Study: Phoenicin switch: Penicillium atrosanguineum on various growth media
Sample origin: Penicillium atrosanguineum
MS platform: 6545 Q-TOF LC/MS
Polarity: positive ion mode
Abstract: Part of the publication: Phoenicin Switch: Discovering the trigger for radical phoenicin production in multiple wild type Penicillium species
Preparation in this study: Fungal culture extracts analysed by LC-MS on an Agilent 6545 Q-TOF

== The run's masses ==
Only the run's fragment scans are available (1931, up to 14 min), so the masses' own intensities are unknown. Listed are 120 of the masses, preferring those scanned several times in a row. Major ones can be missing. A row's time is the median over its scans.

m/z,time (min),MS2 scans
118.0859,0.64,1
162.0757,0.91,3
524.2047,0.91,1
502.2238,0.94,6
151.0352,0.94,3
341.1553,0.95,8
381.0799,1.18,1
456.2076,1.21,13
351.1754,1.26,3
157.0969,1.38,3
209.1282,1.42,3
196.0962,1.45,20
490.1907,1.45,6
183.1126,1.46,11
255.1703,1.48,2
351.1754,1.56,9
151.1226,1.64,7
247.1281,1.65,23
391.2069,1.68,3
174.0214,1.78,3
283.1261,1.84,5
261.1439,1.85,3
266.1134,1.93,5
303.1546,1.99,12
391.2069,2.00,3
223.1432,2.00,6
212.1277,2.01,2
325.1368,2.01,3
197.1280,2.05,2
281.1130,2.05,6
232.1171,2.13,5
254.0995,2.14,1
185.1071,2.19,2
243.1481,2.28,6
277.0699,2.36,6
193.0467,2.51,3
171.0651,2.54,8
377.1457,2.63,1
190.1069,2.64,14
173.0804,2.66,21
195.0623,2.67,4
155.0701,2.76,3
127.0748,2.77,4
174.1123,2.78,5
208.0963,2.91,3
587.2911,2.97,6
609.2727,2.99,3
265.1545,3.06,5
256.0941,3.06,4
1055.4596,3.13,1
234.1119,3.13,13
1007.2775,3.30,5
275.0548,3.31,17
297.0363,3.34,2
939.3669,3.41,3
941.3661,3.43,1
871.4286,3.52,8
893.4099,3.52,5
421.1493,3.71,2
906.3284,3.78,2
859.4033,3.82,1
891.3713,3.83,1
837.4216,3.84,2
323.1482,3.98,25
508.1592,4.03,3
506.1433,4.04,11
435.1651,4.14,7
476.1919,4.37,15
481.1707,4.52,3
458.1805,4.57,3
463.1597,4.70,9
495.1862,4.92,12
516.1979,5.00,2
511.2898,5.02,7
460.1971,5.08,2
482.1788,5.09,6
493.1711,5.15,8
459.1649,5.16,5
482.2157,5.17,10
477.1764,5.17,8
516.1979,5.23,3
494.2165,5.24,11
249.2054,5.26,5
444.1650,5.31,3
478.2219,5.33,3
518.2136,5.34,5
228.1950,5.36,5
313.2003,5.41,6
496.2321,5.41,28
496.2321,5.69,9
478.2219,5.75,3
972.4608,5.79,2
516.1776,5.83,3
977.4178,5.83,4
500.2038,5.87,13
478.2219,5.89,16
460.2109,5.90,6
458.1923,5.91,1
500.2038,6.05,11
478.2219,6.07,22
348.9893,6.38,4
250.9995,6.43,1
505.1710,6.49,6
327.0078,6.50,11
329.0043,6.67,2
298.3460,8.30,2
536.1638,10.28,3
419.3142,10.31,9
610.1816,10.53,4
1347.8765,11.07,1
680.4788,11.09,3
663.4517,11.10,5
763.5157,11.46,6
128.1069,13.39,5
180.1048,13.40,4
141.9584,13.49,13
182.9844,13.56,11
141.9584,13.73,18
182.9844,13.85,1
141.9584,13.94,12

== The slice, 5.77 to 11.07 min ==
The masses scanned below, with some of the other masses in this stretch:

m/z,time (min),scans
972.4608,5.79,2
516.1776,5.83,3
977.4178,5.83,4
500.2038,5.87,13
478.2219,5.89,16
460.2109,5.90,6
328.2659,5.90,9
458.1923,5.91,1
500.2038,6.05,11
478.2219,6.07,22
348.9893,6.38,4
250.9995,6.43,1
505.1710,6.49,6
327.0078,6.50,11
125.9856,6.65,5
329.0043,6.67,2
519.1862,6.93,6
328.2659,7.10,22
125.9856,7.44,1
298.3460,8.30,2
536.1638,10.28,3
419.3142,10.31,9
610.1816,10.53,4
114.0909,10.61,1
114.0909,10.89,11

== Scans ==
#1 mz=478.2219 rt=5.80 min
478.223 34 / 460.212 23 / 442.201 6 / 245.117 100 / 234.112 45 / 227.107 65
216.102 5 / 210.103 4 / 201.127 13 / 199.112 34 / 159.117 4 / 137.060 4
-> Ion C28H32NO6+, likely [M+H]+ of C28H31NO6; structure open.
Fragment ions:
- 137.060: C8H9O2+
- 159.117: C12H15+
- 199.112: C14H15O+
- 201.127: C14H17O+
- 216.102: C13H14NO2+
- 227.107: C15H15O2+
- 234.112: C13H16NO3+
- 245.117: C15H17O3+
- 442.201: C28H28NO4+
- 460.212: C28H30NO5+
- 478.223: C28H32NO6+ precursor

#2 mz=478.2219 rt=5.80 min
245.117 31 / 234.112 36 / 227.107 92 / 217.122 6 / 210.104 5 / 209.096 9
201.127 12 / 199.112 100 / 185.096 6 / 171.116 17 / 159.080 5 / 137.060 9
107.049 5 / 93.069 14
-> Tentative composition C28H32NO6+.
Fragment ions:
- 93.069: C7H9+
- 107.049: C7H7O+
- 137.060: C8H9O2+
- 159.080: C11H11O+
- 171.116: C13H15+
- 185.096: C13H13O+
- 199.112: C14H15O+
- 201.127: C14H17O+
- 209.096: C15H13O+
- 217.122: C14H17O2+
- 227.107: C15H15O2+
- 234.112: C13H16NO3+
- 245.117: C15H17O3+

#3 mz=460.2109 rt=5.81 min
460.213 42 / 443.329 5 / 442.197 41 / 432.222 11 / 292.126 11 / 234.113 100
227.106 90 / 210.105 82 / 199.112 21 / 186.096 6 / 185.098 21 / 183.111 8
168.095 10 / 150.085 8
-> Elutes with scan 1, and together they fit one molecule, C28H31NO6, as [M+H]+ there and [M+H-H2O]+ here. So this ion is probably C28H30NO5+.
Fragment ions:
- 199.112: C14H15O+
- 227.106: C15H15O2+
- 234.113: C13H16NO3+
- 442.197: C28H28NO4+
- 460.213: C28H30NO5+ precursor

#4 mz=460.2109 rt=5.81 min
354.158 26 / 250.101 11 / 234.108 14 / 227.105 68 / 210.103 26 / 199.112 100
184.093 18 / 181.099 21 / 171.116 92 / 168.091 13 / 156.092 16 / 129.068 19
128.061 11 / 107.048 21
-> Comes out with scan 1, and together they fit one molecule, C28H31NO6, as [M+H]+ there and [M+H-H2O]+ here. The ion is then C28H30NO5+.
Fragment ions:
- 107.048: C7H7O+
- 128.061: C10H8+•
- 171.116: C13H15+
- 181.099: C14H13+
- 199.112: C14H15O+
- 210.103: C15H14O+•
- 227.105: C15H15O2+
- 354.158: C25H22O2+•

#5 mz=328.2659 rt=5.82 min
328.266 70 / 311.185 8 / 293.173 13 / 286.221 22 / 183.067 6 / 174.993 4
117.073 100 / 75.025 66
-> Formula candidates: C19H38NOS+ 0.32. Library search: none.

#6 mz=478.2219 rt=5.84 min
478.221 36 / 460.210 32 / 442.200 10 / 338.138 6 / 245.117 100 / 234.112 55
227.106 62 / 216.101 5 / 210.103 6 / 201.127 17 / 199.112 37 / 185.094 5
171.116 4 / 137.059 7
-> Ion C28H32NO6+, likely [M+H]+ of C28H31NO6; structure open.
Fragment ions:
- 137.059: C8H9O2+
- 171.116: C13H15+
- 199.112: C14H15O+
- 201.127: C14H17O+
- 216.101: C13H14NO2+
- 227.106: C15H15O2+
- 234.112: C13H16NO3+
- 245.117: C15H17O3+
- 338.138: C20H20NO4+
- 442.200: C28H28NO4+
- 460.210: C28H30NO5+
- 478.221: C28H32NO6+ precursor

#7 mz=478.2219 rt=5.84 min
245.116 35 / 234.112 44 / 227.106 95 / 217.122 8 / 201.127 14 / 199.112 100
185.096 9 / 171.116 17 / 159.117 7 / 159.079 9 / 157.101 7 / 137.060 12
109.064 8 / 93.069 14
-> Ion C28H32NO6+, likely [M+H]+ of C28H31NO6; structure open.
Fragment ions:
- 93.069: C7H9+
- 109.064: C7H9O+
- 137.060: C8H9O2+
- 157.101: C12H13+
- 159.079: C11H11O+
- 159.117: C12H15+
- 171.116: C13H15+
- 185.096: C13H13O+
- 199.112: C14H15O+
- 201.127: C14H17O+
- 217.122: C14H17O2+
- 227.106: C15H15O2+
- 234.112: C13H16NO3+
- 245.116: C15H17O3+

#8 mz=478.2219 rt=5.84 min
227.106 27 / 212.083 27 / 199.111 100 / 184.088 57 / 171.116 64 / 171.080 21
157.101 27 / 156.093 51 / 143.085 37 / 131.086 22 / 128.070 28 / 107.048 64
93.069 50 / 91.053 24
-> Tentative composition C28H32NO6+. This scan alone may not settle the call.
Fragment ions:
- 91.053: C7H7+
- 93.069: C7H9+
- 107.048: C7H7O+
- 128.070: C6H10NO2+
- 131.086: C10H11+
- 143.085: C11H11+
- 156.093: C12H12+•
- 157.101: C12H13+
- 171.080: C12H11O+
- 171.116: C13H15+
- 184.088: C13H12O+•
- 199.111: C14H15O+
- 212.083: C14H12O2+•
- 227.106: C15H15O2+

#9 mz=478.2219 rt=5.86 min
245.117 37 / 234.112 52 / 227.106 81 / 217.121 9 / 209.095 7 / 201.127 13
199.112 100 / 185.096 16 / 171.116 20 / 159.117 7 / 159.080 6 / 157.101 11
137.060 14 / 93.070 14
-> Ion C28H32NO6+, likely [M+H]+ of C28H31NO6; structure open.
Fragment ions:
- 93.070: C7H9+
- 137.060: C8H9O2+
- 157.101: C12H13+
- 159.080: C11H11O+
- 159.117: C12H15+
- 171.116: C13H15+
- 185.096: C13H13O+
- 199.112: C14H15O+
- 201.127: C14H17O+
- 209.095: C15H13O+
- 217.121: C14H17O2+
- 227.106: C15H15O2+
- 234.112: C13H16NO3+
- 245.117: C15H17O3+

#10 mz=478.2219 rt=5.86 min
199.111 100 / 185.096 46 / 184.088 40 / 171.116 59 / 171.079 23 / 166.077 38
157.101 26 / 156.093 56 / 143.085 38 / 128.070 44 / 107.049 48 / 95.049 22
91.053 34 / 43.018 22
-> Tentative composition C28H32NO6+. This scan alone may not settle the call.
Fragment ions:
- 43.018: C2H3O+
- 91.053: C7H7+
- 95.049: C6H7O+
- 107.049: C7H7O+
- 128.070: C6H10NO2+
- 143.085: C11H11+
- 156.093: C12H12+•
- 157.101: C12H13+
- 166.077: C13H10+•
- 171.079: C12H11O+
- 171.116: C13H15+
- 184.088: C13H12O+•
- 185.096: C13H13O+
- 199.111: C14H15O+

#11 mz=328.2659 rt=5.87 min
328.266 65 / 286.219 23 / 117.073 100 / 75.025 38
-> Precursor loses C3H6 to 286.219. Formula candidates: C19H38NOS+ 0.29. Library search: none.

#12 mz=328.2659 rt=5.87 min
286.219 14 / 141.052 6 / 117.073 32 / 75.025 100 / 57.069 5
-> Precursor loses C3H6 to 286.219. Formula candidates: C19H38NOS+ 0.24. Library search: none.

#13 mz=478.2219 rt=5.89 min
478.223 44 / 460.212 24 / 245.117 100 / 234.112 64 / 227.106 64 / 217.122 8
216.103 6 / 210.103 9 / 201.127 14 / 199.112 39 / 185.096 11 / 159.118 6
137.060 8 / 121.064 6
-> Ion C28H32NO6+, likely [M+H]+ of C28H31NO6; structure open.
Fragment ions:
- 121.064: C8H9O+
- 137.060: C8H9O2+
- 185.096: C13H13O+
- 199.112: C14H15O+
- 201.127: C14H17O+
- 217.122: C14H17O2+
- 227.106: C15H15O2+
- 234.112: C13H16NO3+
- 245.117: C15H17O3+
- 460.212: C28H30NO5+
- 478.223: C28H32NO6+ precursor

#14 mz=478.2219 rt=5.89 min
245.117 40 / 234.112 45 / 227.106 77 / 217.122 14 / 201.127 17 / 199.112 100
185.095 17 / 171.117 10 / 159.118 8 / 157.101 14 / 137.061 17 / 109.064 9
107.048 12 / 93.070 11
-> Ion C28H32NO6+, likely [M+H]+ of C28H31NO6; structure open.
Fragment ions:
- 93.070: C7H9+
- 107.048: C7H7O+
- 109.064: C7H9O+
- 157.101: C12H13+
- 171.117: C13H15+
- 185.095: C13H13O+
- 199.112: C14H15O+
- 201.127: C14H17O+
- 217.122: C14H17O2+
- 227.106: C15H15O2+
- 234.112: C13H16NO3+
- 245.117: C15H17O3+

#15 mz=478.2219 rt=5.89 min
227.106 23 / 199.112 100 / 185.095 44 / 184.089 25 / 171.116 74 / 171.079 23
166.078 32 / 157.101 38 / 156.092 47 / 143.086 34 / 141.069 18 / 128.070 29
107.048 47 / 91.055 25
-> Tentative composition C28H32NO6+. This scan alone may not settle the call.
Fragment ions:
- 91.055: C7H7+
- 107.048: C7H7O+
- 128.070: C6H10NO2+
- 141.069: C11H9+
- 143.086: C11H11+
- 156.092: C12H12+•
- 157.101: C12H13+
- 166.078: C13H10+•
- 171.079: C12H11O+
- 171.116: C13H15+
- 184.089: C13H12O+•
- 185.095: C13H13O+
- 199.112: C14H15O+
- 227.106: C15H15O2+

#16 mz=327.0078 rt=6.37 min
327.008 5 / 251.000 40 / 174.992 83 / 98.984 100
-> Tentative composition C9H19Cl3O4P+.

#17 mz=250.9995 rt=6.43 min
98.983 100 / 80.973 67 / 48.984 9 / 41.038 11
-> Tentatively Bis-(1-chloro-2-propyl) phosphate, CC(CCl)OP(=O)(O)OC(C)CCl (C6H13Cl2O4P, [M+H]+).
Candidates for C6H13Cl2O4P [M+H]+, with the chance of each:
- Bis-(1-chloro-2-propyl) phosphate, CC(CCl)OP(=O)(O)OC(C)CCl 55%
- bis(2-chloropropan-2-yl) hydrogen phosphate, CC(C)(Cl)OP(=O)(O)OC(C)(C)Cl 4%
- bis(2-chloropropyl) hydrogen phosphate, CC(Cl)COP(=O)(O)OCC(C)Cl 3%
- other 38%
Fragment ions:
- 41.038: C3H5+

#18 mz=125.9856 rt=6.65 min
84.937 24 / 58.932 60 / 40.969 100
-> Likely inorganic or metal-containing ion. This scan alone may not settle the call.

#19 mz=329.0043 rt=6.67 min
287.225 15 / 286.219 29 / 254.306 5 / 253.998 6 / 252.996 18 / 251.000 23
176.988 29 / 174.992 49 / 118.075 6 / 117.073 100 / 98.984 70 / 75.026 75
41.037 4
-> Tentative composition C9H19Cl3O4P+. What was isolated is the M+2 isotope of that ion.

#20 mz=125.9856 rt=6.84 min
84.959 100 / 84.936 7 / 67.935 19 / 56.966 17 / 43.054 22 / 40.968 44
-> Likely inorganic or metal-containing ion.

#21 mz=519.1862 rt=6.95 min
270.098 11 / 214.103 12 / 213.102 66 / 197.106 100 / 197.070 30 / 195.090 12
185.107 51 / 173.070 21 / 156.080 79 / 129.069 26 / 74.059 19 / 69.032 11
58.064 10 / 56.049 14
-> Reads as calcium adduct ion (CaC17H39N2O11S+).

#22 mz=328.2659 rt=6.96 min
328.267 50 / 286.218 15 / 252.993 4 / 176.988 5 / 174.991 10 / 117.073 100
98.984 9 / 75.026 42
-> Precursor loses C3H6 to 286.218. Formula candidates: C19H38NOS+ 0.22. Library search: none.

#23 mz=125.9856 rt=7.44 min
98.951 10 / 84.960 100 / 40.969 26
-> Likely inorganic or metal-containing ion. This scan alone may not settle the call.

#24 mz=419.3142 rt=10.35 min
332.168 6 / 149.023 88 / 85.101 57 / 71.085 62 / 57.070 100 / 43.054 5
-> Ion C26H43O4+, likely [M+H]+ of C26H42O4; structure open. Likely class: Benzene and substituted derivatives.
Fragment ions:
- 43.054: C3H7+
- 57.070: C4H9+
- 71.085: C5H11+
- 85.101: C6H13+
- 149.023: C8H5O3+

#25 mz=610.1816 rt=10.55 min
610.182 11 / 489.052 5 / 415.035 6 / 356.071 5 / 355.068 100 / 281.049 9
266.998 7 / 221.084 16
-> Likely siloxane background ion.

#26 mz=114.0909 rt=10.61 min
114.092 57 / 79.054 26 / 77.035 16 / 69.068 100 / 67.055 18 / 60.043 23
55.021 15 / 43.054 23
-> Ion formula C6H12NO+; adduct and structure open. This scan alone may not settle the call. Some main peaks are unassigned, so the spectrum may be mixed.

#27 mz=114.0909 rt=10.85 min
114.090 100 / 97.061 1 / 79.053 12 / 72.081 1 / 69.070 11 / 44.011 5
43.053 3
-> Ion formula C6H12NO+; adduct and structure open. This scan alone may not settle the call.

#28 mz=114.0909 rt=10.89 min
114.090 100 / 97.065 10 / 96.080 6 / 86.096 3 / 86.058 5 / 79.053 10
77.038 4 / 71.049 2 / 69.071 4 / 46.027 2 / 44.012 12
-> Ion formula C6H12NO+; adduct and structure open. This scan alone may not settle the call.

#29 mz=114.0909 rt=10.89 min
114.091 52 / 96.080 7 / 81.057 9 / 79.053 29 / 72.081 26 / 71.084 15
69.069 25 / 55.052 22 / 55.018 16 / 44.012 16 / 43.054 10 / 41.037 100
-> Caprolactam, OC1=NCCCCC1; C6H11NO, [M+H]+. No standard was run.
Candidates for C6H11NO [M+H]+, with the chance of each:
- Caprolactam, OC1=NCCCCC1 90%
- Cyclohexanone oxime, ON=C1CCCCC1 3%
- other 7%
Fragment ions:
- 43.054: C3H7+
- 44.012: CH2NO+
- 55.018: C3H3O+
- 69.069: C5H9+
- 71.084: C5H11+
- 72.081: C4H10N+
- 79.053: C6H7+
- 96.080: C6H10N+
- 114.091: C6H12NO+ precursor

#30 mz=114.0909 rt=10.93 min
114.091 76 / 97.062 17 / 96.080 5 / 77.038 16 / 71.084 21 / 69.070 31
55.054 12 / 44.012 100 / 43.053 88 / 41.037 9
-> Ion formula C6H12NO+; adduct and structure open.

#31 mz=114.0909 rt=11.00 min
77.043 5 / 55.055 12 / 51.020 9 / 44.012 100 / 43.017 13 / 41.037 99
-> Ion formula C6H12NO+; adduct and structure open.

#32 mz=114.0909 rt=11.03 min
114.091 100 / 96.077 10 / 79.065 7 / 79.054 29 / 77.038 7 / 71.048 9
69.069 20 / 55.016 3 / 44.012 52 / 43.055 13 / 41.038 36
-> Ion formula C6H12NO+; adduct and structure open.
Fragment ions:
- 41.038: C3H5+
- 43.055: C3H7+
- 69.069: C5H9+
- 71.048: C4H7O+
- 79.054: C6H7+
- 114.091: C6H12NO+ precursor

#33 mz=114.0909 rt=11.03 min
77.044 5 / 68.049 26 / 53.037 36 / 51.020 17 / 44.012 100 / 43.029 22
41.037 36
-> Ion formula C6H12NO+; adduct and structure open. This scan alone may not settle the call.

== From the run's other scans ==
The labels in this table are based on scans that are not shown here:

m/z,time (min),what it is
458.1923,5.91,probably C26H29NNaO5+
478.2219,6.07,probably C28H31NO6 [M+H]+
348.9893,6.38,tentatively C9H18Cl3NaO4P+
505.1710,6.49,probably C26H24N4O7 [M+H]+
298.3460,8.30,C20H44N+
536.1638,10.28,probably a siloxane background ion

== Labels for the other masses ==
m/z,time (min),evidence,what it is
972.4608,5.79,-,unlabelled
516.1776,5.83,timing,probably [M+K]+ of the molecule that gives 478.2219 (C28H31NO6)
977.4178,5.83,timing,probably [2M+Na]+ of the molecule that gives 478.2219 (C28H31NO6)
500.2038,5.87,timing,probably [M+Na]+ of the molecule that gives 478.2219 (C28H31NO6)
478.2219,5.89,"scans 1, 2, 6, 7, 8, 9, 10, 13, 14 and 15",probably C28H31NO6 [M+H]+
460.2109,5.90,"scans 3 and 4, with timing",probably [M+H-H2O]+ of the molecule that gives 478.2219 (C28H31NO6)
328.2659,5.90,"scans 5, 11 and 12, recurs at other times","unlabelled (perhaps background, or a peak's tail)"
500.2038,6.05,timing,probably [M+Na]+ of the molecule that gives 478.2219 (C28H31NO6)
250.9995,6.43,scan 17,"tentatively Bis-(1-chloro-2-propyl) phosphate, C6H13Cl2O4P [M+H]+, usually a lab contaminant"
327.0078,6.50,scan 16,tentatively C9H19Cl3O4P+
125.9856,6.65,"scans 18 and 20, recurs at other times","probably an inorganic or metal-containing ion (perhaps background, or a peak's tail)"
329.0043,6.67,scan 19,perhaps an isotope peak of C9H19Cl3O4P+
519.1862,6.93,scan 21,probably a calcium adduct ion
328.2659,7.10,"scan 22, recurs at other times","unlabelled (perhaps background, or a peak's tail)"
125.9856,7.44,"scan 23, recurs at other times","probably an inorganic or metal-containing ion (perhaps background, or a peak's tail)"
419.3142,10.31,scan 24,probably C26H42O4 [M+H]+
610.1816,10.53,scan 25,probably a siloxane background ion
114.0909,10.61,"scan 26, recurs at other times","probably C6H12NO+ (the spectrum may be mixed) (perhaps background, or a peak's tail)"
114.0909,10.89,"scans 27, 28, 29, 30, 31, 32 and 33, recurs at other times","Caprolactam, C6H11NO [M+H]+, usually a lab contaminant (perhaps background, or a peak's tail)"

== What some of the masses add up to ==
- At 5.89 min, 5 masses probably come from one molecule, C28H31NO6: 478.2219 [M+H]+, 500.2038 [M+Na]+, 516.1776 [M+K]+, 460.2109 [M+H-H2O]+ and 977.4178 [2M+Na]+.
- At 6.07 min, 2 masses probably come from one molecule, C28H31NO6: 478.2219 [M+H]+ and 500.2038 [M+Na]+.